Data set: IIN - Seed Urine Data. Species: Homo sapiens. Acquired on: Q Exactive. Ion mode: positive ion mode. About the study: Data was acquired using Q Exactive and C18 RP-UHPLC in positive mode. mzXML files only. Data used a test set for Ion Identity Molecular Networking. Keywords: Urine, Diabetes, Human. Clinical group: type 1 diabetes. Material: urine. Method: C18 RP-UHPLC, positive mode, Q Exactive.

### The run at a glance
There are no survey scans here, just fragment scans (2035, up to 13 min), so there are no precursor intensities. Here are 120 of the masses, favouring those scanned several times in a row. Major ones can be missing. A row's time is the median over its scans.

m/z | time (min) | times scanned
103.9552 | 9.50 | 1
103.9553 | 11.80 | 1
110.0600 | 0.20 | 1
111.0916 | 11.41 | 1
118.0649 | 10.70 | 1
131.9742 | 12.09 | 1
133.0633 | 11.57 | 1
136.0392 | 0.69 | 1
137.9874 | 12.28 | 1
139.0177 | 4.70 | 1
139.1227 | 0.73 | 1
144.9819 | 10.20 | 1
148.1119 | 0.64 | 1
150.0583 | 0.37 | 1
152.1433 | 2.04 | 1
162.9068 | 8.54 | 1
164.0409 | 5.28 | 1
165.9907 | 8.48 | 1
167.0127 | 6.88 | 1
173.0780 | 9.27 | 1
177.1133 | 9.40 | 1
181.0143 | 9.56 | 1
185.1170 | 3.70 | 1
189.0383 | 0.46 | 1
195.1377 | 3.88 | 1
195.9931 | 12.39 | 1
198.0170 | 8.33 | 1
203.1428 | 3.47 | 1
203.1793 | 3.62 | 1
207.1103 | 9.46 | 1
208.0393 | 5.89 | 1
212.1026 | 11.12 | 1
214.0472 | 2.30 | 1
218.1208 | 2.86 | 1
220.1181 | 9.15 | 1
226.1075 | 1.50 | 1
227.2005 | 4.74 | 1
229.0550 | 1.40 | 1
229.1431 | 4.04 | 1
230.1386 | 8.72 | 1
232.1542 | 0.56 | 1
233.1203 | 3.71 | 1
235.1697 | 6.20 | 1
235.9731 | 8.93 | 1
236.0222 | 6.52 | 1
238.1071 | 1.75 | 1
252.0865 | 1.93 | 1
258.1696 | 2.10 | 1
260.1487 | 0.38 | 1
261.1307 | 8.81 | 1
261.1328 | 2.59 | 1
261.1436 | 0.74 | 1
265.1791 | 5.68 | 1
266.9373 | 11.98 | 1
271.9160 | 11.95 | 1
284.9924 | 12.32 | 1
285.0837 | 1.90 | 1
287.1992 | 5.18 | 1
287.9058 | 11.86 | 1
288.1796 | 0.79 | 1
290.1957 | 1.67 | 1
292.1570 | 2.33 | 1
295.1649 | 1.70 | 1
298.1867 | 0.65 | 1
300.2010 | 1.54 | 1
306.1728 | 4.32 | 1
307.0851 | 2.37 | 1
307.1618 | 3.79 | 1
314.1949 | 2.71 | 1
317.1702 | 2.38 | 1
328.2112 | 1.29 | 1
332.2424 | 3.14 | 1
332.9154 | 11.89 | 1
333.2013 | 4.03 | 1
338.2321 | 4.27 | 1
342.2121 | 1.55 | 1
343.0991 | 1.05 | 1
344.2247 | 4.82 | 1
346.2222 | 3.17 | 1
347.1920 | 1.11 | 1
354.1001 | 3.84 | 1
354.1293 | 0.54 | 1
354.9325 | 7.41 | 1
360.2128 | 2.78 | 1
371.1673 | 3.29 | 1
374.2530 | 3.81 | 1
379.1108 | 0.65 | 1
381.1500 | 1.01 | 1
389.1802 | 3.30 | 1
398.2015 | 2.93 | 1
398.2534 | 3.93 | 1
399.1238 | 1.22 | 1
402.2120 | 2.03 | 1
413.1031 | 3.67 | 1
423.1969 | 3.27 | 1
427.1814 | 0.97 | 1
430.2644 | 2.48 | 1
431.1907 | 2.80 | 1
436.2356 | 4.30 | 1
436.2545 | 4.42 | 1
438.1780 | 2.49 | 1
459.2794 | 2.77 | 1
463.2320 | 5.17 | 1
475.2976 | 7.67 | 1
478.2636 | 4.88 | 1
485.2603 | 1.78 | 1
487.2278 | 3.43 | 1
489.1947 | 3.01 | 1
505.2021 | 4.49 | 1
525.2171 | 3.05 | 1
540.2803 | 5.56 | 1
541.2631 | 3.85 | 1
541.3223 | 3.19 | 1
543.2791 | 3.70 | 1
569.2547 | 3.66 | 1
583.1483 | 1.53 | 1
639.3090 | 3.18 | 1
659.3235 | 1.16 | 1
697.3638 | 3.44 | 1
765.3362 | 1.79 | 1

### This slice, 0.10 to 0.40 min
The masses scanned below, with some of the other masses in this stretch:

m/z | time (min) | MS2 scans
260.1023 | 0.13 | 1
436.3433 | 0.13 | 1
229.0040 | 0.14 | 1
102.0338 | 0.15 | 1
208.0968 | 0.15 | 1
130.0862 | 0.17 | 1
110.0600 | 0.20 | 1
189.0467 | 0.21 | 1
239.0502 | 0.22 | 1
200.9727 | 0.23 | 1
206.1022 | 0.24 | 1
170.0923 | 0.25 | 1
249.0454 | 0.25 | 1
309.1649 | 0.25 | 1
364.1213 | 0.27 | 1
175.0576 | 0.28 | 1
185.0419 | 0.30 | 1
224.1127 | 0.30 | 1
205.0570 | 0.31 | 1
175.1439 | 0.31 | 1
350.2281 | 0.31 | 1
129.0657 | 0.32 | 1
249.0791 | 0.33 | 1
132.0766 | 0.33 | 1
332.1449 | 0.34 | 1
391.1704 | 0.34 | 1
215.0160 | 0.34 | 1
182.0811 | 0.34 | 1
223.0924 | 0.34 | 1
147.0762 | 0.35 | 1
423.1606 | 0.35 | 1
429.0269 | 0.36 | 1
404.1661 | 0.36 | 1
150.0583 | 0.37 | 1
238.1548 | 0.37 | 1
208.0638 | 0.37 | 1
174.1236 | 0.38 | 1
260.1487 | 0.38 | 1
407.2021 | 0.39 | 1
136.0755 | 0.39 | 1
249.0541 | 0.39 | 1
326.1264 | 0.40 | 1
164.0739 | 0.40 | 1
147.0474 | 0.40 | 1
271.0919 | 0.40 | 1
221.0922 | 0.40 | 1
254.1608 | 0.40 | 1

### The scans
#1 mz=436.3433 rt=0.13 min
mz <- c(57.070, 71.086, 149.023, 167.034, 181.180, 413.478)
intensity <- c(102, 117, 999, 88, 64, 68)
C26H46NO4+; most likely C26H42O4 as [M+NH4]+. No structure assigned. (p = 0.92).
Peaks:
- 57.070 C4H9+
- 71.086 C5H11+
- 149.023 C8H5O3+
- 167.034 C8H7O4+
Possible structures for C26H42O4 [M+NH4]+ (probability):
- Dinonyl phthalate, CCCCCCCCCOC(=O)c1ccccc1C(=O)OCCCCCCCCC: 0.11
- Octyl decyl phthalate, CCCCCCCCCCOC(=O)c1ccccc1C(=O)OCCCCCCCC: 0.05
- 1-O-heptyl 2-O-undecyl benzene-1,2-dicarboxylate, CCCCCCCCCCCOC(=O)c1ccccc1C(=O)OCCCCCCC: 0.04
- bis(2-ethylheptyl) benzene-1,2-dicarboxylate, CCCCCC(CC)COC(=O)c1ccccc1C(=O)OCC(CC)CCCCC: 0.03
- none of these: 0.77

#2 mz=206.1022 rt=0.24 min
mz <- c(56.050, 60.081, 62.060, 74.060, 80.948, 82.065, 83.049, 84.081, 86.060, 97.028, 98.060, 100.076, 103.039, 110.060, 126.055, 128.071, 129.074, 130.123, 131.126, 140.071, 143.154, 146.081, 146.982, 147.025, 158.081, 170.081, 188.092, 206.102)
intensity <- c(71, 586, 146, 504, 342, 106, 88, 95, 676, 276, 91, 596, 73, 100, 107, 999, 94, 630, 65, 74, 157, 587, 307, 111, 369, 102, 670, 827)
Ion formula C8H16NO5+; adduct and structure open. (p = 1.00).
Peaks:
- 56.050 C3H6N+
- 60.081 C3H10N+
- 62.060 C2H8NO+
- 74.060 C3H8NO+
- 82.065 C5H8N+
- 83.049 C5H7O+
- 84.081 C5H10N+
- 86.060 C4H8NO+
- 97.028 C5H5O2+
- 98.060 C5H8NO+
- 100.076 C5H10NO+
- 103.039 C4H7O3+
- 110.060 C6H8NO+
- 126.055 C6H8NO2+
- 128.071 C6H10NO2+ (C2H6O3 lost)
- 140.071 C7H10NO2+
- 146.081 C6H12NO3+ (C2H4O2 lost)
- 158.081 C7H12NO3+ (CH4O2 lost)
- 170.081 C8H12NO3+ (2 H2O lost)
- 188.092 C8H14NO4+ (H2O lost)
- 206.102 C8H16NO5+ (precursor)

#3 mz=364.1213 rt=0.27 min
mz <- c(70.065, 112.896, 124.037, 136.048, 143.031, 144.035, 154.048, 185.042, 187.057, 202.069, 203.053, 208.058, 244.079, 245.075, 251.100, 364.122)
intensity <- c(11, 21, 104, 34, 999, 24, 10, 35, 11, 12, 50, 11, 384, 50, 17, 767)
C12H23NNaO10+; most likely C12H23NO10 as [M+Na]+. No structure assigned. (p = 0.99).
Peaks:
- 124.037 C4H7NNaO2+
- 143.031 C4H8NaO4+
- 203.053 C6H12NaO6+
- 244.079 C8H15NNaO6+
- 364.122 C12H23NNaO10+ (precursor)

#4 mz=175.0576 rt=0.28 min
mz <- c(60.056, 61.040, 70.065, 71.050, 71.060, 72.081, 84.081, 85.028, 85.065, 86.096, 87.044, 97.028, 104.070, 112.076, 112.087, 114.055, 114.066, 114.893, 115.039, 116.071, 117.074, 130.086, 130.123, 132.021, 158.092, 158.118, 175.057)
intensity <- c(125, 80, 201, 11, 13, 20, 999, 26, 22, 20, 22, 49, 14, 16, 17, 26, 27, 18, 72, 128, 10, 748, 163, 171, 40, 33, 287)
Small ions: 70.065 C4H8N+. Possible markers: 70.065 (proline immonium).

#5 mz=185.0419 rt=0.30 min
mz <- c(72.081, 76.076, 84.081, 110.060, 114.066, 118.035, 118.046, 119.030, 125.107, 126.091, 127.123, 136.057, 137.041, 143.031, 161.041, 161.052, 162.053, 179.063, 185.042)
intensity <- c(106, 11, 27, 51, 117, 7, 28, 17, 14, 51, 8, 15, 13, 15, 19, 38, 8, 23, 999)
Mass differences fit C2H2O to 143.031. Small ions: 114.066 C4H8N3O+.

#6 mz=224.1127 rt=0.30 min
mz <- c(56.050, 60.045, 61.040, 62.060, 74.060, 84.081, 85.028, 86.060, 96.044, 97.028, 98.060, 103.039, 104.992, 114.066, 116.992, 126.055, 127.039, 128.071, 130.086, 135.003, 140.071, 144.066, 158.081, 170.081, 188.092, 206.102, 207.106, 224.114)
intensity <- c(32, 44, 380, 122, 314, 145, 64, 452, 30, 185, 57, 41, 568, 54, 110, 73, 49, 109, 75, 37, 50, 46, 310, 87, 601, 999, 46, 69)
C8H18NO6+; most likely C8H17NO6 as [M+H]+. No structure assigned. (p = 0.99).
Peaks:
- 60.045 C2H6NO+
- 62.060 C2H8NO+
- 74.060 C3H8NO+
- 84.081 C5H10N+
- 85.028 C4H5O2+
- 86.060 C4H8NO+
- 97.028 C5H5O2+
- 98.060 C5H8NO+
- 103.039 C4H7O3+
- 126.055 C6H8NO2+
- 127.039 C6H7O3+
- 128.071 C6H10NO2+
- 130.086 C6H12NO2+ (C2H6O4 lost)
- 140.071 C7H10NO2+
- 144.066 C6H10NO3+
- 158.081 C7H12NO3+
- 170.081 C8H12NO3+ (3 H2O lost)
- 188.092 C8H14NO4+ (2 H2O lost)
- 206.102 C8H16NO5+ (H2O lost)
- 224.114 C8H18NO6+ (precursor)

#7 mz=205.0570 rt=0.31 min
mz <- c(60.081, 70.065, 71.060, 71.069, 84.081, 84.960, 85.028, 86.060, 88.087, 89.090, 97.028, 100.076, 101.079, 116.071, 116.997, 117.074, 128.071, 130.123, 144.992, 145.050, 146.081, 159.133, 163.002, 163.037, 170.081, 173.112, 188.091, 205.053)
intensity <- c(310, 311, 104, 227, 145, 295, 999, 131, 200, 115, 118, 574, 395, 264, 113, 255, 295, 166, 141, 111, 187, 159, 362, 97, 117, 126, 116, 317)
Small ions: 145.050 C6H9O4+, 128.071 C6H10NO2+, 97.028 C5H5O2+, 86.060 C4H8NO+, 85.028 C4H5O2+, 71.060 C3H7N2+, 70.065 C4H8N+. Possible markers: 85.028 (the acylcarnitine marker), 70.065 (proline immonium).

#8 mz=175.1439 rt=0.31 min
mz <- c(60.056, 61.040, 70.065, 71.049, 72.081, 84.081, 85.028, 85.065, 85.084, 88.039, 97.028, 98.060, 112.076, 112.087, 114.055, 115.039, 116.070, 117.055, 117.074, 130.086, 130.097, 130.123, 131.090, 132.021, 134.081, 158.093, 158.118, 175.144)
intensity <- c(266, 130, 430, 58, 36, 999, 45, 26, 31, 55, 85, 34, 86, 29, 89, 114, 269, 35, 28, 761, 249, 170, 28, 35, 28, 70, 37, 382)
Ion formula C8H19N2O2+; adduct and structure open. (p = 1.00).
Peaks:
- 70.065 C4H8N+
- 71.049 C4H7O+
- 84.081 C5H10N+ (C3H9NO2 lost)
- 85.028 C4H5O2+
- 88.039 C3H6NO2+ (C5H13N lost)
- 112.076 C6H10NO+
- 116.070 C5H10NO2+ (C3H9N lost)
- 130.086 C6H12NO2+ (C2H7N lost)
- 130.123 C7H16NO+ (CH3NO lost)
- 175.144 C8H19N2O2+ (precursor)

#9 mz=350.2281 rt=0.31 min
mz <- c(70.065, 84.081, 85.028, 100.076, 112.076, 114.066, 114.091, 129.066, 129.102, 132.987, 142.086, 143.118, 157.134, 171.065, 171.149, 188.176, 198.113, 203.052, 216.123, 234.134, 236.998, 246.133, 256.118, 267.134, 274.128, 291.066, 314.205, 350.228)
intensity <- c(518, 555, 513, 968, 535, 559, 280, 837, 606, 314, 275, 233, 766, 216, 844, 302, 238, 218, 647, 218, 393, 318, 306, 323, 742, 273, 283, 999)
C15H32N3O6+; most likely C15H31N3O6 as [M+H]+. No structure assigned. (p = 0.75).
Peaks:
- 70.065 C4H8N+
- 84.081 C5H10N+
- 85.028 C4H5O2+
- 100.076 C5H10NO+
- 112.076 C6H10NO+
- 114.066 C4H8N3O+
- 114.091 C6H12NO+
- 129.066 C5H9N2O2+
- 129.102 C6H13N2O+
- 132.987 C2HN2O5+
- 142.086 C7H12NO2+
- 143.118 C7H15N2O+
- 157.134 C8H17N2O+
- 171.065 C8H11O4+
- 171.149 C9H19N2O+
- 188.176 C9H22N3O+
- 216.123 C10H18NO4+
- 234.134 C10H20NO5+
- 246.133 C11H20NO5+
- 350.228 C15H32N3O6+ (precursor)

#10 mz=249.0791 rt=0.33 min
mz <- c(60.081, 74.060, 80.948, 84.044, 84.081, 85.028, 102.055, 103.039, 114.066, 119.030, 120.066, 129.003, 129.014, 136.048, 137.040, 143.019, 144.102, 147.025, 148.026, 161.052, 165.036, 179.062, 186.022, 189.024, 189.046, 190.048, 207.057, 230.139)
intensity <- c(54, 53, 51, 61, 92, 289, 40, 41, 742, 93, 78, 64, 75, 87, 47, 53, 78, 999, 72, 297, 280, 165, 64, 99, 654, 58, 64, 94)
Small ions: 85.028 C4H5O2+, 84.081 C5H10N+, 84.044 C4H6NO+. Possible markers: 85.028 (the acylcarnitine marker).

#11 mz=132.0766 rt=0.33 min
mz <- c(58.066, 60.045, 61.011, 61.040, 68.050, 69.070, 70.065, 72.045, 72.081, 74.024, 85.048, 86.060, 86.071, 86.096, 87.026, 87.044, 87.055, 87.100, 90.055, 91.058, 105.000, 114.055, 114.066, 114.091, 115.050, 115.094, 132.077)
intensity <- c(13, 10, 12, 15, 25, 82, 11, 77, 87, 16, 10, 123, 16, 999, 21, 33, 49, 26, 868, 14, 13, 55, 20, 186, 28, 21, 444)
Ion formula C4H10N3O2+; adduct and structure open.

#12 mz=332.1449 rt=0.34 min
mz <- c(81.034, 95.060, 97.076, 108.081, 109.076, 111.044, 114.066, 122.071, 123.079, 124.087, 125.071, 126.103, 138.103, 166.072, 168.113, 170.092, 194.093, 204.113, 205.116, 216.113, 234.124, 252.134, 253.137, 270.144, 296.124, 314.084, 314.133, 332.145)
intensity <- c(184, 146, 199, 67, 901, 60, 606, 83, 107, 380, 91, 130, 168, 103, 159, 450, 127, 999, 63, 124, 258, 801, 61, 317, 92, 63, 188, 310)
C13H22N3O7+; most likely C13H21N3O7 as [M+H]+. No structure assigned. (p = 0.99).
Peaks:
- 81.034 C5H5O+
- 95.060 C5H7N2+
- 97.076 C5H9N2+
- 108.081 C7H10N+
- 109.076 C6H9N2+
- 111.044 C6H7O2+
- 114.066 C4H8N3O+
- 122.071 C6H8N3+
- 123.079 C6H9N3+•
- 124.087 C6H10N3+
- 125.071 C6H9N2O+
- 126.103 C6H12N3+
- 138.103 C7H12N3+
- 168.113 C8H14N3O+
- 170.092 C7H12N3O2+
- 194.093 C9H12N3O2+
- 204.113 C11H14N3O+
- 216.113 C12H14N3O+
- 234.124 C12H16N3O2+
- 252.134 C12H18N3O3+ (CH4O4 lost)
- 270.144 C12H20N3O4+ (CH2O3 lost)
- 296.124 C13H18N3O5+ (2 H2O lost)
- 332.145 C13H22N3O7+ (precursor)
Possible structures for C13H21N3O7 [M+H]+ (probability):
- Cn1cnc(CC(NCC2(O)OC(CO)C(O)C2O)C(=O)O)c1 (in silico): 0.07
- Cn1cnc(CC(NCC(=O)C(O)C(O)C(O)CO)C(=O)O)c1 (in silico): 0.04
- none of these: 0.89

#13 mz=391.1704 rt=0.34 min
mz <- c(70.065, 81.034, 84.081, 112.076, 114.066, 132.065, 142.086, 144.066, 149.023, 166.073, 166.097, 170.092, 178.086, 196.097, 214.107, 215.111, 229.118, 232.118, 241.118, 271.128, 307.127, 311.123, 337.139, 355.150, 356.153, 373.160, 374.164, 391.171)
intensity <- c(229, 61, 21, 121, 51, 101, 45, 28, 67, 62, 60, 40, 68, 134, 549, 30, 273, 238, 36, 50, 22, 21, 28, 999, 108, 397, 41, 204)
C16H27N2O9+; most likely C16H26N2O9 as [M+H]+. No structure assigned. (p = 0.98).
Peaks:
- 70.065 C4H8N+
- 81.034 C5H5O+
- 112.076 C6H10NO+
- 132.065 C5H10NO3+
- 142.086 C7H12NO2+
- 149.023 C8H5O3+
- 178.086 C10H12NO2+
- 196.097 C10H14NO3+
- 214.107 C10H16NO4+
- 229.118 C10H17N2O4+
- 232.118 C10H18NO5+
- 271.128 C12H19N2O5+
- 355.150 C16H23N2O7+ (2 H2O lost)
- 373.160 C16H25N2O8+ (H2O lost)
- 391.171 C16H27N2O9+ (precursor)
Possible structures for C16H26N2O9 [M+H]+ (probability):
- O=C(CN1CCCC1C(=O)N1CC(O)CC1C(=O)O)C(O)C(O)C(O)CO (in silico): 0.15
- none of these: 0.85

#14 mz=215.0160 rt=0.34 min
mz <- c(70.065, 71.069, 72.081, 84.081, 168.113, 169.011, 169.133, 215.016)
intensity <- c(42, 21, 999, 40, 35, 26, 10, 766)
Best ion formula, uncertain: C6H8NaO7+. The call may need more than this one scan. Some main peaks are unassigned, so the spectrum may be mixed.

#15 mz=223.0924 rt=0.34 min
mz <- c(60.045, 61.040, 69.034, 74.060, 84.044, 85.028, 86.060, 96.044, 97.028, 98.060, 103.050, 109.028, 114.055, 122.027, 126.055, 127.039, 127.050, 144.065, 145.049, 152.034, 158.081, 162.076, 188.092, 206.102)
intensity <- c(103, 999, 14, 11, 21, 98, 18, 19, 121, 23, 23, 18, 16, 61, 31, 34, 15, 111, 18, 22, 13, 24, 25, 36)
[M+H]+ of C7H14N2O6; best candidate, uncertain: NC(=O)NC1OC(CO)C(O)C(O)C1O. (p = 0.53).
Peaks:
- 60.045 C2H6NO+
- 85.028 C4H5O2+
- 97.028 C5H5O2+
- 144.065 C6H10NO3+ (CH5NO3 lost)
Possible structures for C7H14N2O6 [M+H]+ (probability):
- NC(=O)NC1OC(CO)C(O)C(O)C1O: 0.53
- none of these: 0.47

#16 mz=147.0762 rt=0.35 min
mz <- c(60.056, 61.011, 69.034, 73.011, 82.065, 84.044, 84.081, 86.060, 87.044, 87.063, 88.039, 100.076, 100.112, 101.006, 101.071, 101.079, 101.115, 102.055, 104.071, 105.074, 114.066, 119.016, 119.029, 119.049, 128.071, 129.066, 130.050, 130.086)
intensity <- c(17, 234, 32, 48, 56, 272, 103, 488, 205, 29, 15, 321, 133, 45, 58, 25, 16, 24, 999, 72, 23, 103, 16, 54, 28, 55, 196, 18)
C5H11N2O3+; most likely C5H10N2O3 as [M+H]+. No structure assigned. (p = 0.94).
Peaks:
- 84.044 C4H6NO+ (CH5NO2 lost)
- 86.060 C4H8NO+ (CH3NO2 lost)
- 87.044 C4H7O2+ (CH4N2O lost)
- 101.071 C4H9N2O+ (CH2O2 lost)
- 104.071 C4H10NO2+ (HNCO lost)
- 129.066 C5H9N2O2+ (H2O lost)
- 130.050 C5H8NO3+ (NH3 lost)
Possible structures for C5H10N2O3 [M+H]+ (probability):
- Glutamine, NC(=O)CCC(N)C(=O)O: 0.15
- 4-Ureido-butyric acid, NC(=O)NCCCC(=O)O: 0.10
- none of these: 0.75

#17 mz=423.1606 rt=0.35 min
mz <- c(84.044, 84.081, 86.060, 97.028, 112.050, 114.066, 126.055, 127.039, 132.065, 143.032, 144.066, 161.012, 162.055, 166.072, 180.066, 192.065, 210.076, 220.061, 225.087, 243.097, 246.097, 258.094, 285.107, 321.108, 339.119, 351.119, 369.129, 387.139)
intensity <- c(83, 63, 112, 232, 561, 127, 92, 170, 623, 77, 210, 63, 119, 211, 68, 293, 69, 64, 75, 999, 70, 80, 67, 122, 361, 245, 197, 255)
Mass differences fit 2 H2O to 387.139, 3 H2O to 369.129, C6H12O6 to 243.097. Small ions: 166.072 C6H8N5O+, 144.066 C6H10NO3+, 132.065 C5H10NO3+, 127.039 C6H7O3+, 126.055 C6H8NO2+, 114.066 C4H8N3O+, 112.050 C4H6N3O+, 97.028 C5H5O2+, 86.060 C4H8NO+, 84.081 C5H10N+, 84.044 C4H6NO+.

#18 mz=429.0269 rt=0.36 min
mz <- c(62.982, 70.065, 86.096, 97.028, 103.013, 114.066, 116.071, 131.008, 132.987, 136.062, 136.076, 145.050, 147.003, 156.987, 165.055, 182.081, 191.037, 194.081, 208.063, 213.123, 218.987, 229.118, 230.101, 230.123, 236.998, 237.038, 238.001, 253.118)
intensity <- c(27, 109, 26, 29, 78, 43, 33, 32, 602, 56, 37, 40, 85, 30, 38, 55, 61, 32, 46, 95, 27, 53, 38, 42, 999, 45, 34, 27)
Small ions: 136.062 C5H6N5+, 70.065 C4H8N+.

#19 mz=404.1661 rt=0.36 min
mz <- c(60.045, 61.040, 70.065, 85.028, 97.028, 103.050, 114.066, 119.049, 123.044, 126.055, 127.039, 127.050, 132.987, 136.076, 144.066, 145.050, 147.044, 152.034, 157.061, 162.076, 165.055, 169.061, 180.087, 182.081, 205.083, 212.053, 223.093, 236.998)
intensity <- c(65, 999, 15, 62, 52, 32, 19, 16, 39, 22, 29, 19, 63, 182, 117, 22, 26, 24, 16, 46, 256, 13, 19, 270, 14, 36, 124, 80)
Ranked ion formulas (unconfirmed): C16H26N3O9+, score 0.63. Assuming C16H26N3O9+: peaks explained: 236.998 C5H5N2O9+, 223.093 C7H15N2O6+, 182.081 C9H12NO3+, 165.055 C9H9O3+, 162.076 C6H12NO4+, 144.066 C6H10NO3+, 136.076 C8H10NO+, 132.987 C2HN2O5+, 97.028 C5H5O2+, 85.028 C4H5O2+, 60.045 C2H6NO+.

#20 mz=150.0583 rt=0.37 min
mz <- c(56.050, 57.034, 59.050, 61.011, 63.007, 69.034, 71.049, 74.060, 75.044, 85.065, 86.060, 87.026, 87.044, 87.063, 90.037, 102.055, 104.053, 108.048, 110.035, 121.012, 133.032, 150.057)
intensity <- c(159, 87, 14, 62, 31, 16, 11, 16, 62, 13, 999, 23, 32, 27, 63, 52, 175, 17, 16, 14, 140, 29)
[M+H]+ of C5H11NO2S; best candidate, uncertain: Methionine, CSCCC(N)C(=O)O. (p = 0.55).
Peaks:
- 56.050 C3H6N+ (C2H6O2S lost)
- 57.034 C3H5O+ (C2H7NOS lost)
- 61.011 C2H5S+ (C3H7NO2 lost)
- 75.044 C3H7O2+ (C2H5NS lost)
- 86.060 C4H8NO+ (CH4OS lost)
- 90.037 C3H8NS+ (C2H4O2 lost)
- 102.055 C4H8NO2+ (CH4S lost)
- 104.053 C4H10NS+ (CH2O2 lost)
- 133.032 C5H9O2S+ (NH3 lost)
- 150.057 C5H12NO2S+ (precursor)
Possible structures for C5H11NO2S [M+H]+ (probability):
- Methionine, CSCCC(N)C(=O)O: 0.55
- none of these: 0.45

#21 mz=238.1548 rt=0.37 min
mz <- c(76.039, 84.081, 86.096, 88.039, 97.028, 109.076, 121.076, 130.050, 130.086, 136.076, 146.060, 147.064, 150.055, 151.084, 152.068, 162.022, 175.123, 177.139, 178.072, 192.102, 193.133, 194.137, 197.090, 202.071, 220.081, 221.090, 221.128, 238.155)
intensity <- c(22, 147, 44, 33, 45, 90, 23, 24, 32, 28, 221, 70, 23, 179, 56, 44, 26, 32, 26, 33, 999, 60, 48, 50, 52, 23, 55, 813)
C12H20N3O2+; most likely C12H19N3O2 as [M+H]+. No structure assigned. (p = 0.82).
Peaks:
- 84.081 C5H10N+
- 86.096 C5H12N+
- 97.028 C5H5O2+
- 109.076 C6H9N2+
- 146.060 C9H8NO+
- 193.133 C11H17N2O+ (CH3NO lost)
- 221.128 C12H17N2O2+ (NH3 lost)
- 238.155 C12H20N3O2+ (precursor)
Possible structures for C12H19N3O2 [M+H]+ (probability):
- 2-amino-6-(pyridin-2-ylmethylamino)hexanoic acid, NC(CCCCNCc1ccccn1)C(=O)O: 0.43
- none of these: 0.57

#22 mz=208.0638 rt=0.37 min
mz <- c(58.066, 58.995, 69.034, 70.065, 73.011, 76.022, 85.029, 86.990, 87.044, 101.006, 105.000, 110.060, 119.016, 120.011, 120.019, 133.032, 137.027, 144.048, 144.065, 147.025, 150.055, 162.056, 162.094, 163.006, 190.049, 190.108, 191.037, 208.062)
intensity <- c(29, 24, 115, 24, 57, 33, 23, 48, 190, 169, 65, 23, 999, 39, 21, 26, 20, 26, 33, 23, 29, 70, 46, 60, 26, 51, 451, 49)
Ion formula C7H14NO4S+; adduct and structure open. (p = 1.00).
Peaks:
- 69.034 C4H5O+
- 73.011 C3H5S+
- 86.990 C3H3OS+
- 87.044 C4H7O2+
- 101.006 C4H5OS+
- 105.000 C3H5O2S+
- 119.016 C4H7O2S+ (C3H7NO2 lost)
- 163.006 C5H7O4S+ (C2H7N lost)
- 191.037 C7H11O4S+ (NH3 lost)
- 208.062 C7H14NO4S+ (precursor)

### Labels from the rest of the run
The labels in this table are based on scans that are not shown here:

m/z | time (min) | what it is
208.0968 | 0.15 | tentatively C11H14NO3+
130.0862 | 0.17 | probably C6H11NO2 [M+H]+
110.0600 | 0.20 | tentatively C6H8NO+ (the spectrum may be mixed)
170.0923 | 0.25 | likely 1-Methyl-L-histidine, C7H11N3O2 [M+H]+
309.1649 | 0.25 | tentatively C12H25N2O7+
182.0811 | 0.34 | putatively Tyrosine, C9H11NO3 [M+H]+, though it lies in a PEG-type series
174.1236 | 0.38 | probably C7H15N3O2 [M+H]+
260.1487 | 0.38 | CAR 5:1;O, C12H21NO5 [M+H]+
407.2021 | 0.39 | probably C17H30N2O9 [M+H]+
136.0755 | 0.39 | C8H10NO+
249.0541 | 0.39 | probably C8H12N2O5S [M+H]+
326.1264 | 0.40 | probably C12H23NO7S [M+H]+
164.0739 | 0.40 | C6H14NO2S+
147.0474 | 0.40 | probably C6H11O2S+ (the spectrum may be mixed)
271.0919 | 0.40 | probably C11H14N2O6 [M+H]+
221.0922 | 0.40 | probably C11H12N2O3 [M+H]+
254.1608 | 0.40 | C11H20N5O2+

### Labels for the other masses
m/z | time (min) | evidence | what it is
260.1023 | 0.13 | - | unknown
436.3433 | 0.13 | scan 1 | probably C26H42O4 [M+NH4]+
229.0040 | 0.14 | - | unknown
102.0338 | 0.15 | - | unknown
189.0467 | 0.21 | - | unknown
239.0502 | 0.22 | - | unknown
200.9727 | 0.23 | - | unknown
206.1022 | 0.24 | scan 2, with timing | probably [M+H-H2O]+ of the molecule that gives 224.1127 (C8H17NO6)
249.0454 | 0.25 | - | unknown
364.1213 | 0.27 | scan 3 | probably C12H23NO10 [M+Na]+
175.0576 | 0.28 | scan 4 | unknown
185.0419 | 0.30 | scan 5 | unknown
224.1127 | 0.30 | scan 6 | probably C8H17NO6 [M+H]+
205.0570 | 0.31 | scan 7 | unknown
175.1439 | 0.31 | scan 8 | C8H19N2O2+
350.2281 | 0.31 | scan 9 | probably C15H31N3O6 [M+H]+
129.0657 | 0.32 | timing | probably [M+H-H2O]+ of the molecule that gives 147.0762 (C5H10N2O3)
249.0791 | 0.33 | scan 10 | unknown
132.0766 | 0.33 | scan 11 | probably C4H10N3O2+
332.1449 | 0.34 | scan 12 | probably C13H21N3O7 [M+H]+
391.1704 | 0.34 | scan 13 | probably C16H26N2O9 [M+H]+
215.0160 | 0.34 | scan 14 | tentatively C6H8NaO7+ (the spectrum may be mixed)
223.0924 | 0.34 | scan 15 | tentatively NC(=O)NC1OC(CO)C(O)C(O)C1O, C7H14N2O6 [M+H]+
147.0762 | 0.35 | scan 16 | probably C5H10N2O3 [M+H]+
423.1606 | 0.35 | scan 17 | unknown
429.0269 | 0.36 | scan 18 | unknown
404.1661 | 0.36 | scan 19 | unknown
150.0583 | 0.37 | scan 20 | tentatively Methionine, C5H11NO2S [M+H]+
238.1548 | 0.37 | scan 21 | probably C12H19N3O2 [M+H]+
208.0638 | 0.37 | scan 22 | C7H14NO4S+

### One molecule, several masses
- At 0.30 min, 2 masses probably come from one molecule, C8H17NO6: 224.1127 [M+H]+ and 206.1022 [M+H-H2O]+.
- At 0.35 min, 2 masses probably come from one molecule, C5H10N2O3: 147.0762 [M+H]+ and 129.0657 [M+H-H2O]+.